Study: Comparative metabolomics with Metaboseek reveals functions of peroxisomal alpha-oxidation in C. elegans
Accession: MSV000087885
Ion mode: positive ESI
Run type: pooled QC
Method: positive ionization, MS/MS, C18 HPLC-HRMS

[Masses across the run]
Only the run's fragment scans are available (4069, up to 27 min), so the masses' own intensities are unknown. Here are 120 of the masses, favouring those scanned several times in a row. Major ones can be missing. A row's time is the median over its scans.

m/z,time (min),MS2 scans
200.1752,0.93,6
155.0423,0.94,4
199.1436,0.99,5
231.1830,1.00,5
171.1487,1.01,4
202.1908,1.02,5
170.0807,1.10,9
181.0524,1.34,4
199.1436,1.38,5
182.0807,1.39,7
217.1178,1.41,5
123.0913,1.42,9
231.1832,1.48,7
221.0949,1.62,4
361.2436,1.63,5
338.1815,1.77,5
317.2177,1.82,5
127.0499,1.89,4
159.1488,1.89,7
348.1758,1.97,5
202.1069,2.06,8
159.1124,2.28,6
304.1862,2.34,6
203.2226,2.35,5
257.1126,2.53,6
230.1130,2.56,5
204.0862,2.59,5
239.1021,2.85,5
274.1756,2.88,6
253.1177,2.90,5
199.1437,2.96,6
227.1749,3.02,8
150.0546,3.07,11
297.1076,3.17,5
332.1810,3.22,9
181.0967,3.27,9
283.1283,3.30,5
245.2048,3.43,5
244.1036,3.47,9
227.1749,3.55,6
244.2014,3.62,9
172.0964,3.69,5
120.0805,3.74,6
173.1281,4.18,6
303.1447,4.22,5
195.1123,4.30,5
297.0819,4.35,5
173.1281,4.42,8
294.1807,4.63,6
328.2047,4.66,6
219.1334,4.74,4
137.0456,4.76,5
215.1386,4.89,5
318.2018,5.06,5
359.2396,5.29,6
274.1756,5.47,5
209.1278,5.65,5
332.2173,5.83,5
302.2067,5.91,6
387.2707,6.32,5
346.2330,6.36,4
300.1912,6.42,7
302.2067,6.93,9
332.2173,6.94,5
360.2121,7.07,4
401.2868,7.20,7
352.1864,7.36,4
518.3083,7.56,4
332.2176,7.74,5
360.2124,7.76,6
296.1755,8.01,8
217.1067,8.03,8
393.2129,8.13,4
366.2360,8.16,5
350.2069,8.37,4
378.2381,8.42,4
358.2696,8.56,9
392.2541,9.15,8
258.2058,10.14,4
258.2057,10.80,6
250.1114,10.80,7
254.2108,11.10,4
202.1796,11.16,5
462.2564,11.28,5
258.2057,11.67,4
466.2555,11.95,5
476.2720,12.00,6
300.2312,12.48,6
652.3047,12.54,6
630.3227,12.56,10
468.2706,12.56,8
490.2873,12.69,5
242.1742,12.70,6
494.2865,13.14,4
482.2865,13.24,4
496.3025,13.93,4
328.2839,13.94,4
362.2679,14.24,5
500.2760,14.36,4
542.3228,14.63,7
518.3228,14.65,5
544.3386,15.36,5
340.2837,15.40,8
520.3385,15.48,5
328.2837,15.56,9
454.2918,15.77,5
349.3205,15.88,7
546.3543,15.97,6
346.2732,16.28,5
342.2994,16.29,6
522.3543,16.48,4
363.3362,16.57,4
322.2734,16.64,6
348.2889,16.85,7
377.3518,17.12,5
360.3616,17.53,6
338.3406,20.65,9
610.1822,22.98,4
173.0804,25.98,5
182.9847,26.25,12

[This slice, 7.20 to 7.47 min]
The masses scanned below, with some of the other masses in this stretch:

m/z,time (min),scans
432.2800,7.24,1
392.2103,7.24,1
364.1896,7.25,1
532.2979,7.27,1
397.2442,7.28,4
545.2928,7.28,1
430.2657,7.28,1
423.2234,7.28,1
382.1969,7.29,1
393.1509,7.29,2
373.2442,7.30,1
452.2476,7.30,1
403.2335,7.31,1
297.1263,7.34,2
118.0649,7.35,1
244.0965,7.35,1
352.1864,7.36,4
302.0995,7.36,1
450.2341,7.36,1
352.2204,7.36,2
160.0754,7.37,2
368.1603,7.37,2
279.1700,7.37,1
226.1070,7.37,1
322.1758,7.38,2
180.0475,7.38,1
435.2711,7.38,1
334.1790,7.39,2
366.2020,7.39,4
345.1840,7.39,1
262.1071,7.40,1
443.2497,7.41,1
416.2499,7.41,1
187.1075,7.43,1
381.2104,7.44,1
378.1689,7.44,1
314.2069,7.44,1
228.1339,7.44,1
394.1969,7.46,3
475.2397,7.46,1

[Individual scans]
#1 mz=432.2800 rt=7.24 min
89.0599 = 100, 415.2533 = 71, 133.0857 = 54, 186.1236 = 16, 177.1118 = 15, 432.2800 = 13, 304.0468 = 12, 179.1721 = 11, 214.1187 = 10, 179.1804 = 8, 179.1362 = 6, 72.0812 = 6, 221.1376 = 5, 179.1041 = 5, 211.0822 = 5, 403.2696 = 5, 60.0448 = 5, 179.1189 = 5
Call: [M+NH4]+ of C18H38O10, probably Nonaethylene glycol, OCCOCCOCCOCCOCCOCCOCCOCCOCCO. (p = 0.83). Class: Organooxygen compounds.
Candidates for C18H38O10 [M+NH4]+, with the chance of each:
- Nonaethylene glycol, OCCOCCOCCOCCOCCOCCOCCOCCOCCO (0.83)
- none of these (0.17)
Fragment ions:
- 432.2800 C18H42NO10+ precursor
- 415.2533 C18H39O10+ (NH3 lost)
- 221.1376 C10H21O5+
- 177.1118 C8H17O4+
- 133.0857 C6H13O3+
- 89.0599 C4H9O2+

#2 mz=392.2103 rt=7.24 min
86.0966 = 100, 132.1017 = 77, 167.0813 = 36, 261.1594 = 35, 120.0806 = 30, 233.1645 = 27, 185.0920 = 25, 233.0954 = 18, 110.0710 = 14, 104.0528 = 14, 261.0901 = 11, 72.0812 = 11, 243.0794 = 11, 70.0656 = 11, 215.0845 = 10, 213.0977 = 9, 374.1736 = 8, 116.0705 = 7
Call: Small ions: 167.0813 C8H11N2O2+, 132.1017 C6H14NO2+, 120.0806 C8H10N+, 116.0705 C5H10NO2+, 110.0710 C5H8N3+, 86.0966 C5H12N+.

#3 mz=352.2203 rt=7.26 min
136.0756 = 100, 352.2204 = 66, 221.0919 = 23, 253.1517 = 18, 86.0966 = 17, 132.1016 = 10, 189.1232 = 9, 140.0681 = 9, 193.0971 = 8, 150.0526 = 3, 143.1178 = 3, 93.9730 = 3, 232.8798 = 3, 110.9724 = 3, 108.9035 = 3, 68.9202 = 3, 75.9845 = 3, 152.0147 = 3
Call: [M+Na]+ of C16H31N3O4; a weak lead is Val-Val-Ile, CCC(C)C(NC(=O)C(NC(=O)C(N)C(C)C)C(C)C)C(=O)O or something close to it. This ion alone may not settle the call. (p = 0.52).
Fragment ions:
- 352.2204 C16H31N3NaO4+ precursor
- 253.1517 C11H22N2NaO3+ (C5H9NO lost)
- 193.0971 C10H13N2O2+
- 189.1232 C8H17N2O3+ (C8H14NNaO lost)
- 140.0681 C5H11NNaO2+
- 136.0756 C8H10NO+
- 132.1016 C6H14NO2+
- 86.0966 C5H12N+

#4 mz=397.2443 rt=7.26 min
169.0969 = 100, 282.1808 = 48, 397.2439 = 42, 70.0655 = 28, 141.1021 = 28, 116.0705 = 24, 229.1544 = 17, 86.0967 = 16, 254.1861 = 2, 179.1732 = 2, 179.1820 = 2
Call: C19H33N4O5+; most likely C19H32N4O5 as [M+H]+. No structure assigned. (p = 0.98). Class: Polypeptides.
Candidates for C19H32N4O5 [M+H]+, with the chance of each:
- CC(C)CC(NC(=O)C1CCCN1C(=O)C(C)N)C(=O)N1CCCC1C(=O)O (in silico) (0.09)
- CCC(C)C(NC(=O)C1CCCN1C(=O)C(C)N)C(=O)N1CCCC1C(=O)O (in silico) (0.06)
- none of these (0.85)
Fragment ions:
- 397.2439 C19H33N4O5+ precursor
- 282.1808 C14H24N3O3+ (C5H9NO2 lost)
- 229.1544 C11H21N2O3+ (C8H12N2O2 lost)
- 169.0969 C8H13N2O2+
- 141.1021 C7H13N2O+
- 116.0705 C5H10NO2+
- 86.0967 C5H12N+
- 70.0655 C4H8N+

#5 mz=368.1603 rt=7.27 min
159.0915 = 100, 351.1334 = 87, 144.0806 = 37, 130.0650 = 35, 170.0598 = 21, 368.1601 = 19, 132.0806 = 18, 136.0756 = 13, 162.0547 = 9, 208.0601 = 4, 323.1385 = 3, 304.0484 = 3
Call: [M+H]+ of C20H21N3O4; probably Tryptophyltyrosine, NC(Cc1c[nH]c2ccccc12)C(=O)NC(Cc1ccc(O)cc1)C(=O)O or a near isomer. (p = 0.71). Class: Carboxylic acids and derivatives.
Fragment ions:
- 368.1601 C20H22N3O4+ precursor
- 351.1334 C20H19N2O4+ (NH3 lost)
- 170.0598 C11H8NO+ (C9H14N2O3 lost)
- 162.0547 C9H8NO2+
- 159.0915 C10H11N2+
- 144.0806 C10H10N+
- 136.0756 C8H10NO+
- 132.0806 C9H10N+
- 130.0650 C9H8N+

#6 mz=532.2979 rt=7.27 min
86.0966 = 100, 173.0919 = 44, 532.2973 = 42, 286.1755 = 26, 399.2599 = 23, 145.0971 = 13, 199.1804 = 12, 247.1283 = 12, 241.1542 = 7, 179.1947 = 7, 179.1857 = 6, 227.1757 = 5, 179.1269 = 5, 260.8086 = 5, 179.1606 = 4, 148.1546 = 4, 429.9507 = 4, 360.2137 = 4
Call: Small ions: 173.0919 C7H13N2O3+, 145.0971 C6H13N2O2+, 86.0966 C5H12N+.

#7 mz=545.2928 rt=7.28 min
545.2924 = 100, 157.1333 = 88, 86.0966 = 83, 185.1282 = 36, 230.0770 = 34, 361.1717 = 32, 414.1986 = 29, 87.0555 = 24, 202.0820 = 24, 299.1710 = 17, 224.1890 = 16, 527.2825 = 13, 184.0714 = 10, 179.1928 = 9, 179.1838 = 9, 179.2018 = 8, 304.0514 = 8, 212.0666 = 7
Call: Neutral losses: H2O to 527.2825. Small ions: 157.1333 C8H17N2O+, 87.0555 C3H7N2O+, 86.0966 C5H12N+.

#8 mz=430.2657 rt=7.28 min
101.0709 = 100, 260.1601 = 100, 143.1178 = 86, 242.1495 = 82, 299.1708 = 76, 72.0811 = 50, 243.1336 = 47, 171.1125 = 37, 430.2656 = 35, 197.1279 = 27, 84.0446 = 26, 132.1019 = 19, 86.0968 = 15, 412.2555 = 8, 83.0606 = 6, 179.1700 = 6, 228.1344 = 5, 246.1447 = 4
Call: C19H36N5O6+; most likely C19H35N5O6 as [M+H]+. No structure assigned. (p = 0.97).
Fragment ions:
- 430.2656 C19H36N5O6+ precursor
- 412.2555 C19H34N5O5+ (H2O lost)
- 299.1708 C13H23N4O4+ (C6H13NO2 lost)
- 260.1601 C11H22N3O4+ (C8H14N2O2 lost)
- 243.1336 C11H19N2O4+ (C8H17N3O2 lost)
- 242.1495 C11H20N3O3+ (C8H16N2O3 lost)
- 228.1344 C10H18N3O3+
- 197.1279 C10H17N2O2+
- 171.1125 C8H15N2O2+
- 143.1178 C7H15N2O+
- 132.1019 C6H14NO2+
- 101.0709 C4H9N2O+
- 86.0968 C5H12N+
- 84.0446 C4H6NO+
- 83.0606 C4H7N2+
- 72.0811 C4H10N+

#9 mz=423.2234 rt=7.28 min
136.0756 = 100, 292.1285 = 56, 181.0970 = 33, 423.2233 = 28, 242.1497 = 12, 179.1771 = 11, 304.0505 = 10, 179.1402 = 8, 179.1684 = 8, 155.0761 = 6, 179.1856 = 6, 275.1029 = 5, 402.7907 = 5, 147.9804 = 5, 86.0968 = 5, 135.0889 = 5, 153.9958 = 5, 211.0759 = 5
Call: [M+H]+ of C20H30N4O6; a weak lead is Tyr-Gln-Leu, CC(C)CC(NC(=O)C(CCC(N)=O)NC(=O)C(N)Cc1ccc(O)cc1)C(=O)O or something close to it. (p = 0.52). Class: Carboxylic acids and derivatives.
Candidates for C20H30N4O6 [M+H]+, with the chance of each:
- Tyr-Gln-Leu, CC(C)CC(NC(=O)C(CCC(N)=O)NC(=O)C(N)Cc1ccc(O)cc1)C(=O)O (0.33)
- Tyr-Gln-Ile, CCC(C)C(NC(=O)C(CCC(N)=O)NC(=O)C(N)Cc1ccc(O)cc1)C(=O)O (0.11)
- none of these (0.56)
Fragment ions:
- 423.2233 C20H31N4O6+ precursor
- 292.1285 C14H18N3O4+ (C6H13NO2 lost)
- 275.1029 C14H15N2O4+ (C6H16N2O2 lost)
- 242.1497 C11H20N3O3+ (C9H11NO3 lost)
- 211.0759 C14H11O2+
- 181.0970 C9H13N2O2+
- 136.0756 C8H10NO+
- 86.0968 C5H12N+

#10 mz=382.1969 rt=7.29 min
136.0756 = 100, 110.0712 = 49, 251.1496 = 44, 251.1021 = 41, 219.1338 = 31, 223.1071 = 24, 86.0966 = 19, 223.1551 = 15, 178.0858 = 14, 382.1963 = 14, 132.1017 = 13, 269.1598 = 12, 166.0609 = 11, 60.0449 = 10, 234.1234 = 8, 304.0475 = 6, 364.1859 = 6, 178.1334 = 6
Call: Tentative composition C18H28N3O6+. (p = 0.58).
Candidates for C18H27N3O6 [M+H]+, with the chance of each:
- Tyr-Ser-Leu, CC(C)CC(NC(=O)C(CO)NC(=O)C(N)Cc1ccc(O)cc1)C(=O)O (0.31)
- Tyr-Ser-Ile, CCC(C)C(NC(=O)C(CO)NC(=O)C(N)Cc1ccc(O)cc1)C(=O)O (0.07)
- Ser-Tyr-Leu, CC(C)CC(NC(=O)C(Cc1ccc(O)cc1)NC(=O)C(N)CO)C(=O)O (0.05)
- Ser-Tyr-Ile, CCC(C)C(NC(=O)C(Cc1ccc(O)cc1)NC(=O)C(N)CO)C(=O)O (0.04)
- none of these (0.53)
Fragment ions:
- 382.1963 C18H28N3O6+ precursor
- 364.1859 C18H26N3O5+ (H2O lost)
- 251.1021 C12H15N2O4+ (C6H13NO2 lost)
- 234.1234 C12H16N3O2+ (C6H12O4 lost)
- 223.1071 C11H15N2O3+ (C7H13NO3 lost)
- 219.1338 C9H19N2O4+ (C9H9NO2 lost)
- 178.1334 C10H16N3+
- 178.0858 C10H12NO2+
- 166.0609 C7H8N3O2+
- 136.0756 C8H10NO+
- 132.1017 C6H14NO2+
- 110.0712 C5H8N3+
- 86.0966 C5H12N+
- 60.0449 C2H6NO+

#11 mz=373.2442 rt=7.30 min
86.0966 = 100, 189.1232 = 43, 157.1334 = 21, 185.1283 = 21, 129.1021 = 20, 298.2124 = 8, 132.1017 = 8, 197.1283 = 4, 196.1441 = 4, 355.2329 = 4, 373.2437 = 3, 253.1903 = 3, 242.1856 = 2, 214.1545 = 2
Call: C17H33N4O5+; most likely C17H32N4O5 as [M+H]+. No structure assigned. (p = 0.94). Class: Polypeptides.
Fragment ions:
- 373.2437 C17H33N4O5+ precursor
- 298.2124 C15H28N3O3+ (C2H5NO2 lost)
- 189.1232 C8H17N2O3+ (C9H16N2O2 lost)
- 185.1283 C9H17N2O2+ (C8H16N2O3 lost)
- 157.1334 C8H17N2O+
- 132.1017 C6H14NO2+
- 129.1021 C6H13N2O+
- 86.0966 C5H12N+

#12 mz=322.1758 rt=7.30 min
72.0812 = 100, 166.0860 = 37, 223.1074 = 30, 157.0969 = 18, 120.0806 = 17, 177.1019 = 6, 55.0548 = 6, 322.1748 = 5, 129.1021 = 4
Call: [M+H]+ of C16H23N3O4; a weak lead is Val-Gly-Phe, CC(C)C(N)C(=O)NCC(=O)NC(Cc1ccccc1)C(=O)O or something close to it. (p = 0.65). Class: Polypeptides.
Fragment ions:
- 322.1748 C16H24N3O4+ precursor
- 223.1074 C11H15N2O3+ (C5H9NO lost)
- 177.1019 C10H13N2O+ (C6H11NO3 lost)
- 166.0860 C9H12NO2+ (C7H12N2O2 lost)
- 157.0969 C7H13N2O2+ (C9H11NO2 lost)
- 129.1021 C6H13N2O+ (C10H11NO3 lost)
- 120.0806 C8H10N+
- 72.0812 C4H10N+
- 55.0548 C4H7+

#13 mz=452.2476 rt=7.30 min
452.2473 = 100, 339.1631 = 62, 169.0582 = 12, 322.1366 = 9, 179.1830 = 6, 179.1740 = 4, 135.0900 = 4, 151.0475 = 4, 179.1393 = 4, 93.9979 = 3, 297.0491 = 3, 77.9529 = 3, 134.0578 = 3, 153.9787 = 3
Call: Appears at about the same time as scan 8, and together they fit one molecule, C19H35N5O6, as [M+H]+ there and [M+Na]+ here. So this ion is probably C19H35N5NaO6+.
Fragment ions:
- 452.2473 C19H35N5NaO6+ precursor
- 339.1631 C13H24N4NaO5+ (C6H11NO lost)
- 322.1366 C13H21N3NaO5+ (C6H14N2O lost)
- 179.1393 C7H19N2O3+
- 169.0582 C5H10N2NaO3+
- 151.0475 C5H8N2NaO2+
- 134.0578 C6H9NNaO+

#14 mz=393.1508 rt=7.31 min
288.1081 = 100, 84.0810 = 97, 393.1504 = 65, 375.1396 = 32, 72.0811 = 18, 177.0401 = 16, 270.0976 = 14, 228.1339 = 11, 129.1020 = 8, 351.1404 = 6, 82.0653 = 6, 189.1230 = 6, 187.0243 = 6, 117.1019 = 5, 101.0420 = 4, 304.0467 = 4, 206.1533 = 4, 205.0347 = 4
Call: C16H29N2O5S2+; most likely C16H28N2O5S2 as [M+H]+. No structure assigned. (p = 0.96).
Fragment ions:
- 393.1504 C16H29N2O5S2+ precursor
- 375.1396 C16H27N2O4S2+ (H2O lost)
- 351.1404 C14H27N2O4S2+ (C2H2O lost)
- 288.1081 C13H22NO2S2+ (C3H7NO3 lost)
- 270.0976 C13H20NOS2+ (C3H9NO4 lost)
- 189.1230 C8H17N2O3+
- 187.0243 C8H11OS2+
- 177.0401 C7H13OS2+
- 129.1020 C6H13N2O+
- 117.1019 C5H13N2O+
- 101.0420 C5H9S+
- 84.0810 C5H10N+
- 82.0653 C5H8N+
- 72.0811 C4H10N+

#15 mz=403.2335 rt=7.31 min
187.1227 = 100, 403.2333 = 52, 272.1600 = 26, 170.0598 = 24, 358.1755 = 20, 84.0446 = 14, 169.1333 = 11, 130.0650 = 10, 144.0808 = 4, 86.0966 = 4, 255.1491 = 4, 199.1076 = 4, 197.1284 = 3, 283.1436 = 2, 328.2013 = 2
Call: C21H31N4O4+; most likely C21H30N4O4 as [M+H]+. No structure assigned. (p = 1.00). Class: Carboxylic acids and derivatives.
Candidates for C21H30N4O4 [M+H]+, with the chance of each:
- CC(C)CC(NC(=O)C(Cc1c[nH]c2ccccc12)N(C)C)C(=O)NCC(=O)O (in silico) (0.12)
- none of these (0.88)
Fragment ions:
- 403.2333 C21H31N4O4+ precursor
- 358.1755 C19H24N3O4+ (C2H7N lost)
- 272.1600 C12H22N3O4+ (C9H9N lost)
- 187.1227 C12H15N2+
- 170.0598 C11H8NO+
- 169.1333 C9H17N2O+
- 144.0808 C10H10N+
- 130.0650 C9H8N+
- 86.0966 C5H12N+
- 84.0446 C4H6NO+

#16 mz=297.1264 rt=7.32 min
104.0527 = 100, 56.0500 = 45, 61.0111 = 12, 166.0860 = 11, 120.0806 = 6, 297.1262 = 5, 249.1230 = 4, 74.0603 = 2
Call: [M+H]+, C14H20N2O3S, CSCCC(N)C(=O)NC(Cc1ccccc1)C(=O)O, H-Met-Phe-OH [level 2]. Belongs to Carboxylic acids and derivatives.
Fragment ions:
- 297.1262 C14H21N2O3S+ precursor
- 249.1230 C13H17N2O3+ (CH4S lost)
- 166.0860 C9H12NO2+ (C5H9NOS lost)
- 120.0806 C8H10N+ phenylalanine immonium
- 104.0527 C4H10NS+ (C10H11NO3 lost)
- 74.0603 C3H8NO+
- 61.0111 C2H5S+
- 56.0500 C3H6N+

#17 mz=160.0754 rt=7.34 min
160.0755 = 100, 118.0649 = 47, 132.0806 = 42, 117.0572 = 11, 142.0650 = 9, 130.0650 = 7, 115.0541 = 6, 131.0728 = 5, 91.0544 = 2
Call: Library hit: Indole-3-acetaldehyde; C10H9NO; [M+H]+; c1ccc2c(CC=O)c[nH]c2c1. Compound class: Organoheterocyclic compounds > Indoles and derivatives.
Fragment ions:
- 160.0755 C10H10NO+ precursor
- 142.0650 C10H8N+ (H2O lost)
- 132.0806 C9H10N+ (CO lost)
- 131.0728 C9H9N+•
- 130.0650 C9H8N+ indolylmethyl (quinolinium)
- 118.0649 C8H8N+ (C2H2O lost)
- 117.0572 C8H7N+•
- 115.0541 C9H7+ (CH3NO lost)
- 91.0544 C7H7+ (C3H3NO lost)

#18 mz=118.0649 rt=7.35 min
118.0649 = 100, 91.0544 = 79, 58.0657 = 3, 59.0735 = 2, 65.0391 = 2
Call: Ion formula C8H8N+; adduct and structure open. (p = 1.00). Class: Indoles and derivatives. May be an in-source fragment.
Fragment ions:
- 118.0649 C8H8N+ precursor
- 91.0544 C7H7+ (HCN lost)

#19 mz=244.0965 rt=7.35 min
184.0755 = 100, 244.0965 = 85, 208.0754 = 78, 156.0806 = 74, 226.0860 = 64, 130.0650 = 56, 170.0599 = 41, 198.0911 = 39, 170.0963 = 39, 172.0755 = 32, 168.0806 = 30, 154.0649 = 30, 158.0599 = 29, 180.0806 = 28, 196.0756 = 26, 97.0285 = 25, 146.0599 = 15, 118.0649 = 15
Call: Ion C14H14NO3+; neutral C14H13NO3, RDBE 9; structure open.
Fragment ions:
- 244.0965 C14H14NO3+ precursor
- 226.0860 C14H12NO2+ (H2O lost)
- 208.0754 C14H10NO+ (2 H2O lost)
- 198.0911 C13H12NO+ (CH2O2 lost)
- 196.0756 C13H10NO+ (CH4O2 lost)
- 184.0755 C12H10NO+ (C2H4O2 lost)
- 180.0806 C13H10N+ (CH2O2 + H2O lost)
- 172.0755 C11H10NO+ (C3H4O2 lost)
- 170.0963 C12H12N+ (C2H2O3 lost)
- 170.0599 C11H8NO+ (C3H6O2 lost)
- 168.0806 C12H10N+ (C2H4O3 lost)
- 158.0599 C10H8NO+ (C4H6O2 lost)
- 156.0806 C11H10N+ (C3H4O3 lost)
- 154.0649 C11H8N+ (C3H6O3 lost)
- 146.0599 C9H8NO+ (C5H6O2 lost)
- 130.0650 C9H8N+ (C5H6O3 lost)
- 118.0649 C8H8N+ (C6H6O3 lost)
- 97.0285 C5H5O2+ (C9H9NO lost)

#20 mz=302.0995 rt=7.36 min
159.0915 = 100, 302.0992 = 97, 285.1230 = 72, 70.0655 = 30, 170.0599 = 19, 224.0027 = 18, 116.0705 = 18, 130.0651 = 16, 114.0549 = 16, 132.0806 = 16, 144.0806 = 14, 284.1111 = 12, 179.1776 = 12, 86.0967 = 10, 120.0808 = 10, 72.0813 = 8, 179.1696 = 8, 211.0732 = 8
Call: Small ions: 159.0915 C10H11N2+, 144.0806 C10H10N+, 132.0806 C9H10N+, 130.0651 C9H8N+, 120.0808 C8H10N+, 116.0705 C5H10NO2+, 114.0549 C5H8NO2+, 86.0967 C5H12N+.

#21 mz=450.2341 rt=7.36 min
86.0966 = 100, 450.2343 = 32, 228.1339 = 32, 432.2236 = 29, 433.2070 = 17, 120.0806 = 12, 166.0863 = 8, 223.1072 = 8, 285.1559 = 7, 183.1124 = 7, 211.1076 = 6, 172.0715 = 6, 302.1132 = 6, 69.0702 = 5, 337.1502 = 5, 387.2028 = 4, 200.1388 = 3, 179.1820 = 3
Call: C21H32N5O6+; most likely C21H31N5O6 as [M+H]+. No structure assigned. (p = 0.93). Class: Polypeptides.
Candidates for C21H31N5O6 [M+H]+, with the chance of each:
- CCC(C)C(N)C(=O)NC(CC(N)=O)C(=O)NCC(=O)NC(Cc1ccccc1)C(=O)O (in silico) (0.17)
- none of these (0.83)
Fragment ions:
- 450.2343 C21H32N5O6+ precursor
- 433.2070 C21H29N4O6+ (NH3 lost)
- 432.2236 C21H30N5O5+ (H2O lost)
- 337.1502 C15H21N4O5+ (C6H11NO lost)
- 302.1132 C15H16N3O4+ (C6H16N2O2 lost)
- 285.1559 C12H21N4O4+ (C9H11NO2 lost)
- 228.1339 C10H18N3O3+
- 223.1072 C11H15N2O3+
- 211.1076 C10H15N2O3+
- 183.1124 C9H15N2O2+
- 172.0715 C6H10N3O3+
- 166.0863 C9H12NO2+
- 120.0806 C8H10N+
- 86.0966 C5H12N+
- 69.0702 C5H9+

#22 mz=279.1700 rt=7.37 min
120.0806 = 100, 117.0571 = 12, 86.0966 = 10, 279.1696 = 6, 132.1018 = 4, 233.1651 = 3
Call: [M+H]+ of C15H22N2O3; a weak lead is H-Phe-Leu-OH, CC(C)CC(NC(=O)C(N)Cc1ccccc1)C(=O)O or something close to it. (p = 0.54). Class: Carboxylic acids and derivatives.
Fragment ions:
- 279.1696 C15H23N2O3+ precursor
- 120.0806 C8H10N+ (C7H13NO3 lost)
- 117.0571 C8H7N+•
- 86.0966 C5H12N+ (C10H11NO3 lost)

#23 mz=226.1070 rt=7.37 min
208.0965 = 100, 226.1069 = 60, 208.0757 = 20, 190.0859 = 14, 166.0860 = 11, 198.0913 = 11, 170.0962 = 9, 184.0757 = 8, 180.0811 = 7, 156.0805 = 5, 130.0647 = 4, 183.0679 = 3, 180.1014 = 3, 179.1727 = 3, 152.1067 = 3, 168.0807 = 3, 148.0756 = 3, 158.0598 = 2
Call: C11H16NO4+; most likely C11H15NO4 as [M+H]+. No structure assigned. (p = 0.82).
Fragment ions:
- 226.1069 C11H16NO4+ precursor
- 208.0965 C11H14NO3+ (H2O lost)
- 190.0859 C11H12NO2+ (2 H2O lost)
- 166.0860 C9H12NO2+ (C2H4O2 lost)
- 130.0647 C9H8N+

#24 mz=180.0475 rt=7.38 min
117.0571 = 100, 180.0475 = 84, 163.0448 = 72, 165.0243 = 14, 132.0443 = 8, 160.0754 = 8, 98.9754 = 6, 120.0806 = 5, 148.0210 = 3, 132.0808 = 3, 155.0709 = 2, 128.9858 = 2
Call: C9H10NOS+; most likely C9H9NOS as [M+H]+. No structure assigned. (p = 0.98). Class: Indoles and derivatives.
Candidates for C9H9NOS [M+H]+, with the chance of each:
- 3-methylsulfinyl-1H-indole, CS(=O)c1c[nH]c2ccccc12 (0.20)
- none of these (0.80)
Fragment ions:
- 180.0475 C9H10NOS+ precursor
- 165.0243 C8H7NOS+•
- 163.0448 C9H9NS+•
- 132.0443 C8H6NO+ (CH4S lost)
- 120.0806 C8H10N+ (COS lost)
- 117.0571 C8H7N+•

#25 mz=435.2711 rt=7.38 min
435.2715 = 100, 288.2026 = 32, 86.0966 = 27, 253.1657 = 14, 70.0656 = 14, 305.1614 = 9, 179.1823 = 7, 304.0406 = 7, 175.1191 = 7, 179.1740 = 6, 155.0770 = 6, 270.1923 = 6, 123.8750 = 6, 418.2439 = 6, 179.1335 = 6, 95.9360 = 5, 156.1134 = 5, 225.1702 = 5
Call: Neutral losses: NH3 to 418.2439. Small ions: 86.0966 C5H12N+.

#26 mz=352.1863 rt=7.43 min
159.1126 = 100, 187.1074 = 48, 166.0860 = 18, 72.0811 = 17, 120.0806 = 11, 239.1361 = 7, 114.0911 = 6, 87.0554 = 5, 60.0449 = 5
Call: [M+H]+ of C17H25N3O5; probably Ser-Val-Phe, CC(C)C(NC(=O)C(N)CO)C(=O)NC(Cc1ccccc1)C(=O)O or a near isomer. (p = 0.72). Class: Polypeptides.
Fragment ions:
- 187.1074 C8H15N2O3+ (C9H11NO2 lost)
- 166.0860 C9H12NO2+ (C8H14N2O3 lost)
- 159.1126 C7H15N2O2+ (C10H11NO3 lost)
- 120.0806 C8H10N+
- 114.0911 C6H12NO+
- 87.0554 C3H7N2O+
- 72.0811 C4H10N+
- 60.0449 C2H6NO+

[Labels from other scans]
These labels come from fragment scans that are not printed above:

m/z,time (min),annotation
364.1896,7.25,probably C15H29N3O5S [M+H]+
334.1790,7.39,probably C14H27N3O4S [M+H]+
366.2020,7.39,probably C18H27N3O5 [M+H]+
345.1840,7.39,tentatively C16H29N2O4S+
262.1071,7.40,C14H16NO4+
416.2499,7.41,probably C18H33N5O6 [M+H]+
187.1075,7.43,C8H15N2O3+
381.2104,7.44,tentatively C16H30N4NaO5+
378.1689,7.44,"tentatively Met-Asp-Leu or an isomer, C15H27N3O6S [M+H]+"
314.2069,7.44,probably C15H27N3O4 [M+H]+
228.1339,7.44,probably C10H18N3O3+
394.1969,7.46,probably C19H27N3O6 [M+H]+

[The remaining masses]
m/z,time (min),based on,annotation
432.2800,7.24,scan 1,"likely Nonaethylene glycol, C18H38O10 [M+NH4]+, usually a lab contaminant"
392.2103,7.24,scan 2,unknown
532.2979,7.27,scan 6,unknown
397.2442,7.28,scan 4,probably C19H32N4O5 [M+H]+
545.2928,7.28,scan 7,unknown
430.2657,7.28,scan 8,probably C19H35N5O6 [M+H]+
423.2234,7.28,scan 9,"tentatively Tyr-Gln-Leu or an isomer, C20H30N4O6 [M+H]+"
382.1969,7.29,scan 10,tentatively C18H28N3O6+
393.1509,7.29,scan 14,probably C16H28N2O5S2 [M+H]+
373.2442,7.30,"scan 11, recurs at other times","probably C17H32N4O5 [M+H]+ (perhaps background, or a peak's tail)"
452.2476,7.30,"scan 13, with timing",probably [M+Na]+ of the molecule that gives 430.2657 (C19H35N5O6)
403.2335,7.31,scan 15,probably C21H30N4O4 [M+H]+
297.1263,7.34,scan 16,"putatively H-Met-Phe-OH, C14H20N2O3S [M+H]+"
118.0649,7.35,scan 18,C8H8N+
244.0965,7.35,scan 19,C14H14NO3+
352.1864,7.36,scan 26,"likely Ser-Val-Phe or an isomer, C17H25N3O5 [M+H]+"
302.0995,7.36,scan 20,unknown
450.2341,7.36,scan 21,probably C21H31N5O6 [M+H]+
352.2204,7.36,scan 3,"tentatively Val-Val-Ile or an isomer, C16H31N3O4 [M+Na]+"
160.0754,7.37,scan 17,"putatively Indole-3-acetaldehyde, C10H9NO [M+H]+"
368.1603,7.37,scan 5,"likely Tryptophyltyrosine or an isomer, C20H21N3O4 [M+H]+"
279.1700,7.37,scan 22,"tentatively H-Phe-Leu-OH or an isomer, C15H22N2O3 [M+H]+"
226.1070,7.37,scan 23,probably C11H15NO4 [M+H]+
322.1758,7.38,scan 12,"tentatively Val-Gly-Phe or an isomer, C16H23N3O4 [M+H]+"
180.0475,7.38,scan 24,probably C9H9NOS [M+H]+
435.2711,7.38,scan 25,unknown
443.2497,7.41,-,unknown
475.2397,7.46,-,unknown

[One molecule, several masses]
- At 7.28 min, 2 masses probably come from one molecule, C19H35N5O6: 430.2657 [M+H]+ and 452.2476 [M+Na]+.